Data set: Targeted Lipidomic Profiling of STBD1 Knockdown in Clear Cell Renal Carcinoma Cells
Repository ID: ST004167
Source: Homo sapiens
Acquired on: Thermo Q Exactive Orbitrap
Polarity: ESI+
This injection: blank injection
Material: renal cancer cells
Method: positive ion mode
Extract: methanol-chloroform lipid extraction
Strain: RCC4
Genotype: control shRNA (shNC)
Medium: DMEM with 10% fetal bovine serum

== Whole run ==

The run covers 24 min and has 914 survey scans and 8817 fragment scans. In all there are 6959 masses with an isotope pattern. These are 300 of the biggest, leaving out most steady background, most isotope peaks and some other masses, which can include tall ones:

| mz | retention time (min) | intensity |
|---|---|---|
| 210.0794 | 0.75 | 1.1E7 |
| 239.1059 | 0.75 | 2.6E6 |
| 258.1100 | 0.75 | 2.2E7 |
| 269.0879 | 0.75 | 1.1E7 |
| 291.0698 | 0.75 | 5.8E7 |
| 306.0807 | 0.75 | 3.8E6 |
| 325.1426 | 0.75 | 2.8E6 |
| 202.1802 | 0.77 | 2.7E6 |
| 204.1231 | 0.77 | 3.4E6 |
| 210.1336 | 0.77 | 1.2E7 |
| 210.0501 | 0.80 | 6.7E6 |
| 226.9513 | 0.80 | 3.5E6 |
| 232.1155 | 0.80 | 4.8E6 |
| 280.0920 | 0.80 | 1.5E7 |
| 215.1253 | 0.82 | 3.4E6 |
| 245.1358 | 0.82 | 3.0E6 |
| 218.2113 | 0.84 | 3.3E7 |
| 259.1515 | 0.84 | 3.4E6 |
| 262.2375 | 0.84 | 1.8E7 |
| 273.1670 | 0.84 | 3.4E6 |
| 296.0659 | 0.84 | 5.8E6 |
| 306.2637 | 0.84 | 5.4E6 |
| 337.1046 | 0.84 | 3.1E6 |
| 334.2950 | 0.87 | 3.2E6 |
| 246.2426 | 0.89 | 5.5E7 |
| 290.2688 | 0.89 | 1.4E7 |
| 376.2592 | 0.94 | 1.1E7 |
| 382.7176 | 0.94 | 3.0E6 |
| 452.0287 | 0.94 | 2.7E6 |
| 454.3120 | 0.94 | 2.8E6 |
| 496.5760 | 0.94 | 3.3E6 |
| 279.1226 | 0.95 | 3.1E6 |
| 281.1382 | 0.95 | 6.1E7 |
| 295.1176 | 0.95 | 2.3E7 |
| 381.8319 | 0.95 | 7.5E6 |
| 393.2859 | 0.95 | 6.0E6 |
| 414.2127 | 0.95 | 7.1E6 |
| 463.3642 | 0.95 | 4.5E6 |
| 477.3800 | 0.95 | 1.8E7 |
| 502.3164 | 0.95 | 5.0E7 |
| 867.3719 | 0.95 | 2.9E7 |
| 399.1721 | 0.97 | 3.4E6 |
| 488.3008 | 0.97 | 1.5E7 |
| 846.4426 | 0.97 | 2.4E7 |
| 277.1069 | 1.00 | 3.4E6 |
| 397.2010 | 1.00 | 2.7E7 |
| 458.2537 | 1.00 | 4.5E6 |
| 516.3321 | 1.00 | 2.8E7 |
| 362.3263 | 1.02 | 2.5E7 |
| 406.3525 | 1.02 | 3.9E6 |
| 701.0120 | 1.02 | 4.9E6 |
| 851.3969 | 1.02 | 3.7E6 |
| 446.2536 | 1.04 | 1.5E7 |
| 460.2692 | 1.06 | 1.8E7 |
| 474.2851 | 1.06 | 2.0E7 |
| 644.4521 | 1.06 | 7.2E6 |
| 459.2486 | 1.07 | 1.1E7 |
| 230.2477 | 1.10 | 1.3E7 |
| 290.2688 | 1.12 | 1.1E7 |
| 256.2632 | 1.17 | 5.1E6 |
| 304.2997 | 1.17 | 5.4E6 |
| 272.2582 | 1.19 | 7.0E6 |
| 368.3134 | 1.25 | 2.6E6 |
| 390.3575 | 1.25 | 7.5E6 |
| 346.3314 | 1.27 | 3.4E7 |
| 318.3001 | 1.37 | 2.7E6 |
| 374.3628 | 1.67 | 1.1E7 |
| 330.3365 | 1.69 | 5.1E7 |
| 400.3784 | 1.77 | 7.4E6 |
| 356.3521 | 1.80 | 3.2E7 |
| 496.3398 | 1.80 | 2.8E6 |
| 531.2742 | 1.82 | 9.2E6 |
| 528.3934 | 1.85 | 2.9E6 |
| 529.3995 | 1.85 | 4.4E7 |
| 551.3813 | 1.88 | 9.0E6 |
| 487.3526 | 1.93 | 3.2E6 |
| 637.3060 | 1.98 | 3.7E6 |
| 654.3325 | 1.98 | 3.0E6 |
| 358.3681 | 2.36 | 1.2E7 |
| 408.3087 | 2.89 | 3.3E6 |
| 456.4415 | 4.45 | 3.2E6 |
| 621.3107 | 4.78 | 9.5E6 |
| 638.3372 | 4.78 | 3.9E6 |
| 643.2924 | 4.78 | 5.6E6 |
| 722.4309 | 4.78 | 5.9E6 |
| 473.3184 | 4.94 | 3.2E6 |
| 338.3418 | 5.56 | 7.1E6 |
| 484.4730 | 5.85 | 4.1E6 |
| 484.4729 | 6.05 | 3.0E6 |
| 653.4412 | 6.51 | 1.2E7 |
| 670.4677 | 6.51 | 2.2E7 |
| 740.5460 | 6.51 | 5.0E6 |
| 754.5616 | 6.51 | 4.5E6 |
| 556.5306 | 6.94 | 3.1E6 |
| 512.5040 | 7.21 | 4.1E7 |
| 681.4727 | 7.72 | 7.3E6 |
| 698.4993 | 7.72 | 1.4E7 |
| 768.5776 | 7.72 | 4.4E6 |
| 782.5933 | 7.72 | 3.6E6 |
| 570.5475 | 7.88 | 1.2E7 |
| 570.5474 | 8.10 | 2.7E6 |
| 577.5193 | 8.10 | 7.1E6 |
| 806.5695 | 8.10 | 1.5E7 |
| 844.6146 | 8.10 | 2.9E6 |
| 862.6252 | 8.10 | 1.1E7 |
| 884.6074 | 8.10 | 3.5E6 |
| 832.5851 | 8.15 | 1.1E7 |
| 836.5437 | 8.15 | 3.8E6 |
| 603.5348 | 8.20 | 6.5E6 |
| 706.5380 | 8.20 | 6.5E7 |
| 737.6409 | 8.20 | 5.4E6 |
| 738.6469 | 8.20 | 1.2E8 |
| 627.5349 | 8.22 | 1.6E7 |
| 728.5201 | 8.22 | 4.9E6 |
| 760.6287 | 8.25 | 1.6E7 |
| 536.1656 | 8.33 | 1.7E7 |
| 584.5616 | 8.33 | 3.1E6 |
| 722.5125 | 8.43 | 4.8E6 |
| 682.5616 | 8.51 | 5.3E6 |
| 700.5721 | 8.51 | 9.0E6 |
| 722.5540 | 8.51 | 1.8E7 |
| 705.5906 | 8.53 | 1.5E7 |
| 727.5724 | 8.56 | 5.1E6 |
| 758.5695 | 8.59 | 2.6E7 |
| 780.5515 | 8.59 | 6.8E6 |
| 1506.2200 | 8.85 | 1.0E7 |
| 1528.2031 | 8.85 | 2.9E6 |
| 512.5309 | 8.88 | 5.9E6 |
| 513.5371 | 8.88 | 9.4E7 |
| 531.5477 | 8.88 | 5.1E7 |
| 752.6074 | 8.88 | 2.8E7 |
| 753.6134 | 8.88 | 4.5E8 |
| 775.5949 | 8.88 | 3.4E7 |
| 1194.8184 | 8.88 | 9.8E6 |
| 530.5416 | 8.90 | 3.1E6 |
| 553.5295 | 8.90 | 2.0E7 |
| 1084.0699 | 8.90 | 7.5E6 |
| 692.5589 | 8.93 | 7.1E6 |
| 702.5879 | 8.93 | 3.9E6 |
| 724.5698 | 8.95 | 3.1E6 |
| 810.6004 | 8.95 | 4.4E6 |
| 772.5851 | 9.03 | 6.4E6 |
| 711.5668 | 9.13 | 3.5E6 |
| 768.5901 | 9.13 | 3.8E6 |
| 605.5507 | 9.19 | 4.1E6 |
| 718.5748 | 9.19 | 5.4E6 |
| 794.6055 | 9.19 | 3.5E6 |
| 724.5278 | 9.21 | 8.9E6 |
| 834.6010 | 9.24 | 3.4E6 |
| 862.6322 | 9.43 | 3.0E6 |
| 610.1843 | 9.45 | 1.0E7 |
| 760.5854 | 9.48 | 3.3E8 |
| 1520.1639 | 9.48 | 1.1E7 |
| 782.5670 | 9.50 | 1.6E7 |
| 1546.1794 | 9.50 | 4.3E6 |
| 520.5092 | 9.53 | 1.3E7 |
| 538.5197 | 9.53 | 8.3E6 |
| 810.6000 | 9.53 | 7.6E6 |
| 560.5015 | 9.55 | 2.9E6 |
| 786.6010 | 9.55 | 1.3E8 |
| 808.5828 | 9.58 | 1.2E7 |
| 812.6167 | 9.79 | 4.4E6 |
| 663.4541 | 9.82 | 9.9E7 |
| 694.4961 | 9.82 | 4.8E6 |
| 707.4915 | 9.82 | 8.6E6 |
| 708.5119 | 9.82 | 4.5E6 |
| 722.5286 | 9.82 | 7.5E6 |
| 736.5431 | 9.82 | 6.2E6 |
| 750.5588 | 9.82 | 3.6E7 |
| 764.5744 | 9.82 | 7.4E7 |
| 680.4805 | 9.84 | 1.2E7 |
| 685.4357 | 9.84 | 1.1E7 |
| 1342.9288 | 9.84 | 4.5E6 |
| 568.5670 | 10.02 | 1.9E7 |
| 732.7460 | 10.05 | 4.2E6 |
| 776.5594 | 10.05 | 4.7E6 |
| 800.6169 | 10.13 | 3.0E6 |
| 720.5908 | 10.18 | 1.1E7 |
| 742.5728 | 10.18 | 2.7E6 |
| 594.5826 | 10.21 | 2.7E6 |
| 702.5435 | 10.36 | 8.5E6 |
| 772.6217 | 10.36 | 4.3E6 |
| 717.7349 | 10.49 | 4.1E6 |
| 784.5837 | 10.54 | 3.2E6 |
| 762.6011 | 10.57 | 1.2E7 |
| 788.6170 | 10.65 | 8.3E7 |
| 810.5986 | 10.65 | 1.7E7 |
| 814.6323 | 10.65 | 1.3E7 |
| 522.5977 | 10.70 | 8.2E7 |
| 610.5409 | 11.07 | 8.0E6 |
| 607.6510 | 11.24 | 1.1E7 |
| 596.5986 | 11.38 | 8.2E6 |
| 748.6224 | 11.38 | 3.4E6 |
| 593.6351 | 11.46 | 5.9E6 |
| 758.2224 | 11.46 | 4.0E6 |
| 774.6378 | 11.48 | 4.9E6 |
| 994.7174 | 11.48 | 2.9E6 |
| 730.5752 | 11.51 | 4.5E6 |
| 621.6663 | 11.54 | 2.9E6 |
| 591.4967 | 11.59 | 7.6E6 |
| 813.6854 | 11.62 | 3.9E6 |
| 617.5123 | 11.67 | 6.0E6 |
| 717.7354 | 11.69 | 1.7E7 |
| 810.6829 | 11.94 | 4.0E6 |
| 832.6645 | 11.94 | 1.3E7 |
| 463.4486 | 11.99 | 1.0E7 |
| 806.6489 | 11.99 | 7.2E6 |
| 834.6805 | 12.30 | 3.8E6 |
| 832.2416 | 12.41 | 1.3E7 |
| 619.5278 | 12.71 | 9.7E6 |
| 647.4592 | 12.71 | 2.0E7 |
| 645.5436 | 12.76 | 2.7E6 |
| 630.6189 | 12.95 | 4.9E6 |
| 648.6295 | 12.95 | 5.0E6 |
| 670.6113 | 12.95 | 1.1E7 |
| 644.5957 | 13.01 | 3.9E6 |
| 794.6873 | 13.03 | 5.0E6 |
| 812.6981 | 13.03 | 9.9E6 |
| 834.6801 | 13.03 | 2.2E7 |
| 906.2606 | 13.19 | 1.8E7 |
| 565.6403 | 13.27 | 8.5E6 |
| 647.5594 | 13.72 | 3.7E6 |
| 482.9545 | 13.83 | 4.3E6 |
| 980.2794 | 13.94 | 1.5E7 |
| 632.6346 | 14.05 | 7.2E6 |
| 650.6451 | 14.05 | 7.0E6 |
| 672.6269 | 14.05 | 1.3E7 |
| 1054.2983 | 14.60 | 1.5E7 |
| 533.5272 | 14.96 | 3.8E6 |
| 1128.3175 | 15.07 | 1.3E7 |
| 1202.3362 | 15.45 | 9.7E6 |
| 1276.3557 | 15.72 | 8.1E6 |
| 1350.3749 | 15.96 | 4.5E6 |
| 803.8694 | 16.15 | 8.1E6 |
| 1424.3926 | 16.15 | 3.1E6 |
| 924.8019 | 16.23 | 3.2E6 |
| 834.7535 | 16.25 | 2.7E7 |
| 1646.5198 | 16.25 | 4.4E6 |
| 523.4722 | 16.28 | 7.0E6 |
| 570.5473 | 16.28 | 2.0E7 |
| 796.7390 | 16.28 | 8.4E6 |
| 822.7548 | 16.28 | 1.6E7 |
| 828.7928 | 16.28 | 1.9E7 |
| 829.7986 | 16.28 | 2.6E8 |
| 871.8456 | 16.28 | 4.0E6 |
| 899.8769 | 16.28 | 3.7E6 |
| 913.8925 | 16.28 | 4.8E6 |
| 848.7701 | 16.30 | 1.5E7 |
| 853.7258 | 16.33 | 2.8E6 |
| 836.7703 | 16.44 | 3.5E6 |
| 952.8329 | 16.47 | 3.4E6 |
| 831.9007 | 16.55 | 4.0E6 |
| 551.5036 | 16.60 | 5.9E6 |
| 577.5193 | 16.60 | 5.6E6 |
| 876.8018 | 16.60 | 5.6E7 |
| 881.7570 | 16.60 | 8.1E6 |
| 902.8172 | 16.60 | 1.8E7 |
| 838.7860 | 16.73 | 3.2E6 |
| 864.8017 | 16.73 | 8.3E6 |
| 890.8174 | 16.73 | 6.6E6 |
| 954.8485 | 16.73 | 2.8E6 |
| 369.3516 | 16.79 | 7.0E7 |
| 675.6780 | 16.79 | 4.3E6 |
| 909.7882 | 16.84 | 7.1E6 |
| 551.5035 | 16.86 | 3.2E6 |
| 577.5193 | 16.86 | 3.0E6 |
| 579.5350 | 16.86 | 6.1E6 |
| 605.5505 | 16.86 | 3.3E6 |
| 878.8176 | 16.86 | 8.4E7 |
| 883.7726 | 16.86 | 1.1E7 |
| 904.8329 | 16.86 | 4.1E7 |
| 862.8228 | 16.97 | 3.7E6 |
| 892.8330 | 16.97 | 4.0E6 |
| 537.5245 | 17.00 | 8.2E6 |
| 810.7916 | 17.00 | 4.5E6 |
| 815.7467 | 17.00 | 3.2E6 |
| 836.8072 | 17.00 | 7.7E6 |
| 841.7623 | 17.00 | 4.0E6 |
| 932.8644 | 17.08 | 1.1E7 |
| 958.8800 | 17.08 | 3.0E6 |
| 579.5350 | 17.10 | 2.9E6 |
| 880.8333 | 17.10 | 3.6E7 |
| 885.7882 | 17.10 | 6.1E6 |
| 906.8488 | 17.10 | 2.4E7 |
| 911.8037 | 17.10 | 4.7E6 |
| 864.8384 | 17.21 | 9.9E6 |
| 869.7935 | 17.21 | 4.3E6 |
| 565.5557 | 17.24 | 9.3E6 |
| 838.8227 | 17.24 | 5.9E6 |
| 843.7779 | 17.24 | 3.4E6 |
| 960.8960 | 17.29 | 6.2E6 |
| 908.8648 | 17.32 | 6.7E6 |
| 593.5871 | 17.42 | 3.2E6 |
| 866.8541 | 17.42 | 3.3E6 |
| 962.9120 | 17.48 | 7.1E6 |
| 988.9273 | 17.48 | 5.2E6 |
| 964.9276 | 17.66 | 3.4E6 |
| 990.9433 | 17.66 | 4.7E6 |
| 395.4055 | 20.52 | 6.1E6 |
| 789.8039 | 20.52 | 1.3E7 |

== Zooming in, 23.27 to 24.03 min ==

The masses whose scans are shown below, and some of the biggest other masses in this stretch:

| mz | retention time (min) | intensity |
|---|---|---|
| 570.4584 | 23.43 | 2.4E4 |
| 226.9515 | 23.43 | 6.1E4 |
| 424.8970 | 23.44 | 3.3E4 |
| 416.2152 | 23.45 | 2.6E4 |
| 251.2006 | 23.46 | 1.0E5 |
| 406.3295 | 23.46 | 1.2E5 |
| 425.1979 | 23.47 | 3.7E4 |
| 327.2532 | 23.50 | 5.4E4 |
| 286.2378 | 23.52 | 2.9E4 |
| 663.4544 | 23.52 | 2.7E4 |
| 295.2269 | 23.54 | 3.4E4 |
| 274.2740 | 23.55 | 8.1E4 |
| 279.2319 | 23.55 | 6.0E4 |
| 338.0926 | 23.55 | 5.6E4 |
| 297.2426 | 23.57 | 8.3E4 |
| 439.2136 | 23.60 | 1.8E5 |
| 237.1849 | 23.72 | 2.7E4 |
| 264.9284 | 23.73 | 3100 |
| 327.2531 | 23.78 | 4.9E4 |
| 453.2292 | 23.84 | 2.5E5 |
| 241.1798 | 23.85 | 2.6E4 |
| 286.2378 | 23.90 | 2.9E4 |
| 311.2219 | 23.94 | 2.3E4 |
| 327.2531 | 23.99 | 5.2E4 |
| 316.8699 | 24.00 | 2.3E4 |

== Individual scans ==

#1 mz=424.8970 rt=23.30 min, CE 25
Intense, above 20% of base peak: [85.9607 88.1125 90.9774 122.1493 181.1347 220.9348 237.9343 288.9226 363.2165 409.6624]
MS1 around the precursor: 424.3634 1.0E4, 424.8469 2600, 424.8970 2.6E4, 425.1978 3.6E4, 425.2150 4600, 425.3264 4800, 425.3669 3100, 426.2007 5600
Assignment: Reads as inorganic or metal-containing ion. Estimated probability 0.65. The spectrum may be mixed.

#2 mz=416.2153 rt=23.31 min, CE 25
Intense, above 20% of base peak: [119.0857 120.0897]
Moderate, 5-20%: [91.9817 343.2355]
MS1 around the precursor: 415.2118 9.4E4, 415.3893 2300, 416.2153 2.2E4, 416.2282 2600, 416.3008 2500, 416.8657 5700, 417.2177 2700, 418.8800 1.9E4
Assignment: Tentative composition C24H31O6+. The selected precursor is its M+1 isotope peak. Estimated probability 0.90.

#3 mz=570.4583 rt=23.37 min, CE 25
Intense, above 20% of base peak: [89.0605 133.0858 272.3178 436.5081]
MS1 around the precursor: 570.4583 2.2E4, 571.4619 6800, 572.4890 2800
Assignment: Tentative composition C29H64NO9+. Estimated probability 0.64.
Peak assignments:
- 133.0858: C6H13O3+
- 89.0605: C4H9O2+

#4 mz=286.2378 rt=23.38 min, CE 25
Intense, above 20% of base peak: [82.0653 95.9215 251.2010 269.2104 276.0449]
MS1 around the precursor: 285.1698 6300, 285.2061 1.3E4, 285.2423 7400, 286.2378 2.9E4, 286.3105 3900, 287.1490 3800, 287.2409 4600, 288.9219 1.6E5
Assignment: Ion formula C16H32NO3+; adduct and structure open. Estimated probability 0.94.
Peak assignments:
- 251.2010: C16H27O2+ (H2O + NH3 lost)
- 82.0653: C5H8N+

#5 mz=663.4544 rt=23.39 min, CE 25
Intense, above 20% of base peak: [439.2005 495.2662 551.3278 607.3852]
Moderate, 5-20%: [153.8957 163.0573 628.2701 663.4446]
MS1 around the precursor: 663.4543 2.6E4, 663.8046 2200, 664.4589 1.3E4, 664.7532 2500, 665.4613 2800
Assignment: Ion formula C42H64O4P+; adduct and structure open. A better scan would help confirm this.

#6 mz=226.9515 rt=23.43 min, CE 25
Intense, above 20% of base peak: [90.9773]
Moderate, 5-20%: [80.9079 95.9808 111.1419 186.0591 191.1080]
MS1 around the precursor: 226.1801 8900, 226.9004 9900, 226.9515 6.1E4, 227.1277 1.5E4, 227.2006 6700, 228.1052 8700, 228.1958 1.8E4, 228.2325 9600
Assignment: Reads as salt cluster ion. Estimated probability 0.65.

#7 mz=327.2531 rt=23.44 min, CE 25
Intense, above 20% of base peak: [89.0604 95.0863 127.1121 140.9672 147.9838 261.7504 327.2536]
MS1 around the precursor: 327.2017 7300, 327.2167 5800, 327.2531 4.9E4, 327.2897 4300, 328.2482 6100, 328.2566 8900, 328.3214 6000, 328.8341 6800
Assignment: Tentative composition C19H35O4+. Estimated probability 0.51.
Peak assignments:
- 327.2536: precursor
- 127.1121: C8H15O+
- 95.0863: C7H11+

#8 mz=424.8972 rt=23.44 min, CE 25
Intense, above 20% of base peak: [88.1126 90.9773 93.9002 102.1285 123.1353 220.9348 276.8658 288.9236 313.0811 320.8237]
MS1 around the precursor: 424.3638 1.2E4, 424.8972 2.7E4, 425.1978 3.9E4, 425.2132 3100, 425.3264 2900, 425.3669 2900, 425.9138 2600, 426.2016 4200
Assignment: Reads as inorganic or metal-containing ion. A better scan would help confirm this. Estimated probability 0.78. The spectrum may be mixed.

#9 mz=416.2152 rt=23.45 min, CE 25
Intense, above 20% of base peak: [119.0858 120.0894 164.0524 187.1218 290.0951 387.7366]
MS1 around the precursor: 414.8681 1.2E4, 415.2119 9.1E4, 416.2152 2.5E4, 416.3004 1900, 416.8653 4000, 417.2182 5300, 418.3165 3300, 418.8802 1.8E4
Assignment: Tentative composition C24H31O6+. The selected precursor is its M+1 isotope peak.

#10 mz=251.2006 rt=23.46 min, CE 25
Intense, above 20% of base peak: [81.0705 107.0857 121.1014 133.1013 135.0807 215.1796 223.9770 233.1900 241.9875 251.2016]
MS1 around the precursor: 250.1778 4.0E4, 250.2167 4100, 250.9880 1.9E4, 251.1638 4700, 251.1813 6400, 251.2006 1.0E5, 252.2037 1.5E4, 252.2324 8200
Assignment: Ion formula C16H27O2+; adduct and structure open. Estimated probability 0.91.
Peak assignments:
- 251.2016: precursor
- 215.1796: C16H23+ (2 H2O lost)
- 135.0807: C9H11O+ (C7H16O lost)
- 133.1013: C10H13+ (C6H14O2 lost)
- 121.1014: C9H13+ (C7H14O2 lost)
- 107.0857: C8H11+ (C8H16O2 lost)
- 81.0705: C6H9+ (C10H18O2 lost)

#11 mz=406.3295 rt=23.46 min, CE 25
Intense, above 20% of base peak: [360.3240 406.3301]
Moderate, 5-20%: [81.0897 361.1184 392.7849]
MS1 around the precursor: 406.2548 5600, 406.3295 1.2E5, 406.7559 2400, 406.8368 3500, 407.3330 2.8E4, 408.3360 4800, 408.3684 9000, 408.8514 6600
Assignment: Tentative composition C23H45NNaO3+.

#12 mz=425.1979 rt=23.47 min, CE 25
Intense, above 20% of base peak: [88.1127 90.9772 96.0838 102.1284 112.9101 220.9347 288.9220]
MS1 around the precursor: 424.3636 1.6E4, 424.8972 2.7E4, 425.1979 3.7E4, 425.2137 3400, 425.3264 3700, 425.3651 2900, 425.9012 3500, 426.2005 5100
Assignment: Small ions: 102.1284 C6H16N+, 88.1127 C5H14N+. The spectrum may be mixed.

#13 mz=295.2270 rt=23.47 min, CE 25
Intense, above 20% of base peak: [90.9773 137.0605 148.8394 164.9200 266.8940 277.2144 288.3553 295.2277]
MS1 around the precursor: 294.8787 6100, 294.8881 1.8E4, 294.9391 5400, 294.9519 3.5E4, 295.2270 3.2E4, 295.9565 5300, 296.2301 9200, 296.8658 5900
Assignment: Tentative composition C18H31O3+. A better scan would help confirm this. Some main peaks are unassigned, so the spectrum may be mixed. The spectrum may be mixed.

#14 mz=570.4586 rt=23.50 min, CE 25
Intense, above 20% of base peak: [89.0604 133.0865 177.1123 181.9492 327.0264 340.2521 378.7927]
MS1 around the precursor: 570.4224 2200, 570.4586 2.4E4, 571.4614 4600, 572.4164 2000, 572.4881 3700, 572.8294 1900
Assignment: Tentative composition C29H64NO9+. A better scan would help confirm this. Estimated probability 0.73.
Peak assignments:
- 177.1123: C8H17O4+
- 133.0865: C6H13O3+
- 89.0604: C4H9O2+

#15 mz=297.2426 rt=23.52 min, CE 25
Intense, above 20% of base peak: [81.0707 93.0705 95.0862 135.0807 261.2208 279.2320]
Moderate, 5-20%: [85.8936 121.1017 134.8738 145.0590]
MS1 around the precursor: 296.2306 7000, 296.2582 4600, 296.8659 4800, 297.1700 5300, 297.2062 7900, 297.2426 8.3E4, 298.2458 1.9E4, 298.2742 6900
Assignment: Ion formula C18H33O3+; adduct and structure open.

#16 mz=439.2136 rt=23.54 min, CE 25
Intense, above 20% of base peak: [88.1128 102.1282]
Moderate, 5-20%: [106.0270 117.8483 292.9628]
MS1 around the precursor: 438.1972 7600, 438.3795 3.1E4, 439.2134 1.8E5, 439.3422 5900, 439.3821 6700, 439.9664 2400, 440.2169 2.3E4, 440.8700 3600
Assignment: Small ions: 102.1282 C6H16N+, 88.1128 C5H14N+.

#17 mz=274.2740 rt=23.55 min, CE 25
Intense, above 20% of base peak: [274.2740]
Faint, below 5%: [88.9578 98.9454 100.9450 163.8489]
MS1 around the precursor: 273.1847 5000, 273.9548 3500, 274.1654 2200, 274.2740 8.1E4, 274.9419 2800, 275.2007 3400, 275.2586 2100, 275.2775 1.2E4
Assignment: Tentative composition C16H36NO2+.

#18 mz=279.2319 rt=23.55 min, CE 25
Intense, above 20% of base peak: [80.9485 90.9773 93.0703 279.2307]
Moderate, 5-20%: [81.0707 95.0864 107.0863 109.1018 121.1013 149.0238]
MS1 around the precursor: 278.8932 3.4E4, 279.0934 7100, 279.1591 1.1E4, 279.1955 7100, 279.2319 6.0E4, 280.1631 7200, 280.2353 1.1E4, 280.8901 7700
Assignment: Small ions: 121.1013 C9H13+, 109.1018 C8H13+, 107.0863 C8H11+, 95.0864 C7H11+, 93.0703 C7H9+, 81.0707 C6H9+. The spectrum may be mixed.

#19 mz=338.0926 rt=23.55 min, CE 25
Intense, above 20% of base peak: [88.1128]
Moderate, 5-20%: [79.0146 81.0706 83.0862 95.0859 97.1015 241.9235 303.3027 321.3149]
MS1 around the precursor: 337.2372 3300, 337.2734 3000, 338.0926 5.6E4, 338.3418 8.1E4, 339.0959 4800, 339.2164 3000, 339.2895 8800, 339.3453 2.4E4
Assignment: Small ions: 97.1015 C7H13+, 95.0859 C7H11+, 88.1128 C5H14N+, 83.0862 C6H11+, 81.0706 C6H9+. The spectrum may be mixed.

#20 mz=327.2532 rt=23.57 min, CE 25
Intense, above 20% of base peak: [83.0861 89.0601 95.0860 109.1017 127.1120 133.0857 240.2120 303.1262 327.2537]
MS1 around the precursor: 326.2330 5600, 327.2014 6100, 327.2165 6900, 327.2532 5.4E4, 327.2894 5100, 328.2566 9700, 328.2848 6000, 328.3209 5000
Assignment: Ion formula C19H35O4+; adduct and structure open. Estimated probability 1.00.
Peak assignments:
- 327.2537: precursor
- 127.1120: C8H15O+
- 109.1017: C8H13+
- 95.0860: C7H11+
- 83.0861: C6H11+

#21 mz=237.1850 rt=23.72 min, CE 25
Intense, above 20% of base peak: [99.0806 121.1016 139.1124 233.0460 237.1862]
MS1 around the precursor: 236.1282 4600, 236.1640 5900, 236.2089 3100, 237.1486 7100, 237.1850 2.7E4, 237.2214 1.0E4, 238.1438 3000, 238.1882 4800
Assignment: Ion formula C15H25O2+; adduct and structure open. Estimated probability 0.99.
Structure candidates for C15H24O2 [M+H]+, most likely first:
- 35% (3,3,5-trimethylcyclohexa-1,5-dien-1-yl) hexanoate, CCCCCC(=O)OC1=CC(C)(C)CC(C)=C1
- 7% CC(C)=CC(=O)CC12CC(CC(O)C1C)C2C
- 7% Heterocurvistone, CC(C)=CC(=O)CC1(C)OC2(C)CCC1CC2
- 51% none of these
Peak assignments:
- 237.1862: precursor
- 139.1124: C9H15O+ (C6H10O lost)
- 121.1016: C9H13+ (C6H12O2 lost)
- 99.0806: C6H11O+ (C9H14O lost)

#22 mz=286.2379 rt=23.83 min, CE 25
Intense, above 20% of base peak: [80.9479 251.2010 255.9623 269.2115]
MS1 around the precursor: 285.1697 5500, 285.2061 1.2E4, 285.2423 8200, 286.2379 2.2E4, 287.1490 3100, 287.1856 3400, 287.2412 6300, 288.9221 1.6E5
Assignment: Ion formula C16H32NO3+; adduct and structure open. Estimated probability 0.96.
Structure candidates for C16H28O3 [M+NH4]+, most likely first:
- 12% 3-oxo-2-pentyl-cyclopentanehexanoic acid, CCCCCC1C(=O)CCC1CCCCCC(=O)O
- 88% none of these
Peak assignments:
- 269.2115: C16H29O3+ (NH3 lost)
- 251.2010: C16H27O2+ (H2O + NH3 lost)

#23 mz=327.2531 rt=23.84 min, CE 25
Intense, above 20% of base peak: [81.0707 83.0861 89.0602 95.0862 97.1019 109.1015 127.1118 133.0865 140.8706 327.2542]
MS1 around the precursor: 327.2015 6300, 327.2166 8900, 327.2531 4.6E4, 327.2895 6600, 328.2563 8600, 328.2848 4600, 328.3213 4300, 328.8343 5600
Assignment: Tentative composition C19H35O4+. Estimated probability 0.81.
Peak assignments:
- 327.2542: precursor
- 127.1118: C8H15O+
- 109.1015: C8H13+
- 97.1019: C7H13+
- 95.0862: C7H11+
- 83.0861: C6H11+
- 81.0707: C6H9+

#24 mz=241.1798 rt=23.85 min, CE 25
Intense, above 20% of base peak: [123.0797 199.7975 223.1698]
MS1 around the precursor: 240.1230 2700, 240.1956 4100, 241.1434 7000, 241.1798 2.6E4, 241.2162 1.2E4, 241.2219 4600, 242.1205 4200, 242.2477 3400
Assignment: Ion formula C14H25O3+; adduct and structure open. Estimated probability 0.93.
Peak assignments:
- 223.1698: C14H23O2+ (H2O lost)

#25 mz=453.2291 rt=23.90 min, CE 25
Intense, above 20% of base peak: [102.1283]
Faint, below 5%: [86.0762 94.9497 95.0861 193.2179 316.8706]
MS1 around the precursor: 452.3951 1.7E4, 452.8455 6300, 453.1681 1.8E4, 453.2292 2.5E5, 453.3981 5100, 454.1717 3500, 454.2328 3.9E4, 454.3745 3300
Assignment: Small ions: 102.1283 C6H16N+. Ranked ion formulas (unconfirmed): C28H29N4O2+ 0.11.

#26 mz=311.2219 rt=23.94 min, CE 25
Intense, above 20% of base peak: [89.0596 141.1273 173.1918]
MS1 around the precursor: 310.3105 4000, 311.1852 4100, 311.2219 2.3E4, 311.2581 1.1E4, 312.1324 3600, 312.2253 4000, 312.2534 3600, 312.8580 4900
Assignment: Tentative composition C18H31O4+. Estimated probability 0.77.
Structure candidates for C18H34O6 [M+H-2H2O]+, most likely first:
- 10% Sorbitan monolaurate, CCCCCCCCCCCC(=O)OCC(O)C1OCC(O)C1O
- 90% none of these
Peak assignments:
- 173.1918: C11H25O+ (C7H6O3 lost)
- 141.1273: C9H17O+ (C9H14O3 lost)

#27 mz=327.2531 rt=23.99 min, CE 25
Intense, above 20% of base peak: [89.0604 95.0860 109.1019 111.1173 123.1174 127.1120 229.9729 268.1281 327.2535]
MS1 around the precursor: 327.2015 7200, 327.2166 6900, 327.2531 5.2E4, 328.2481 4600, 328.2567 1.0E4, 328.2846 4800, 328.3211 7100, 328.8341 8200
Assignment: Tentative composition C19H35O4+. Estimated probability 0.86.
Peak assignments:
- 327.2535: precursor
- 127.1120: C8H15O+
- 123.1174: C9H15+
- 111.1173: C8H15+
- 109.1019: C8H13+
- 95.0860: C7H11+

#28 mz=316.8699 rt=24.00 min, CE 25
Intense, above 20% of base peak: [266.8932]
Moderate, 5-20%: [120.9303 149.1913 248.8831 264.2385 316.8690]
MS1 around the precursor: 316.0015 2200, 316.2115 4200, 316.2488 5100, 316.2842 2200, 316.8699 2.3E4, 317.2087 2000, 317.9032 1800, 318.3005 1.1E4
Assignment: Reads as inorganic or metal-containing ion. Estimated probability 0.65.

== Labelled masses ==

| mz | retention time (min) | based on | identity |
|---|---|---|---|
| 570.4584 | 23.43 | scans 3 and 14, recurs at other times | tentatively C29H64NO9+ (perhaps background, or a peak's tail) |
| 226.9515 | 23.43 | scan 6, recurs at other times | probably a salt cluster ion (perhaps background, or a peak's tail) |
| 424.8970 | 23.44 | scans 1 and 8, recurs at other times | probably an inorganic or metal-containing ion (perhaps background, or a peak's tail) |
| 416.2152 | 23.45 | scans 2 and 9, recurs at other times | perhaps an isotope peak of C24H31O6+ (perhaps background, or a peak's tail) |
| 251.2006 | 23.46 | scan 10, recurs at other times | C16H27O2+ (perhaps background, or a peak's tail) |
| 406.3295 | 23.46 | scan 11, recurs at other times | tentatively C23H45NNaO3+ (perhaps background, or a peak's tail) |
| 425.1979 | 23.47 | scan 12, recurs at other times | no label (perhaps background, or a peak's tail) |
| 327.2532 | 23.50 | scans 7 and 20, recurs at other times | tentatively C19H35O4+ (perhaps background, or a peak's tail) |
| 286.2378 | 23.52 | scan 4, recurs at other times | C16H32NO3+ (perhaps background, or a peak's tail) |
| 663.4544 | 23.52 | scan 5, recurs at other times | probably C42H64O4P+ (perhaps background, or a peak's tail) |
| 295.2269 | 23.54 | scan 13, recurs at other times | tentatively C18H31O3+ (the spectrum may be mixed) (perhaps background, or a peak's tail) |
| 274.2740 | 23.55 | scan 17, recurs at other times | tentatively C16H36NO2+ (perhaps background, or a peak's tail) |
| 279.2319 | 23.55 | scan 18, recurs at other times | no label (perhaps background, or a peak's tail) |
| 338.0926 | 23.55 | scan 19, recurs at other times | no label (perhaps background, or a peak's tail) |
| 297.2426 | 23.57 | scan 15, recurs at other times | probably C18H33O3+ (perhaps background, or a peak's tail) |
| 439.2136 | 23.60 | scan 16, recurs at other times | no label (perhaps background, or a peak's tail) |
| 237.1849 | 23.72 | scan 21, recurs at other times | C15H25O2+ (perhaps background, or a peak's tail) |
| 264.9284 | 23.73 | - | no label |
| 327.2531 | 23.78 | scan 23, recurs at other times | tentatively C19H35O4+ (perhaps background, or a peak's tail) |
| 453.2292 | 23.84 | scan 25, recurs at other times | no label (perhaps background, or a peak's tail) |
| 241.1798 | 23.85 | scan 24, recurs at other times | C14H25O3+ (perhaps background, or a peak's tail) |
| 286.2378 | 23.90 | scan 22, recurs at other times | C16H32NO3+ (perhaps background, or a peak's tail) |
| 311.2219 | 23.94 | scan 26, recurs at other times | tentatively C18H31O4+ (perhaps background, or a peak's tail) |
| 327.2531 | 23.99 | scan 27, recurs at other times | tentatively C19H35O4+ (perhaps background, or a peak's tail) |
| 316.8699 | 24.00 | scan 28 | probably an inorganic or metal-containing ion |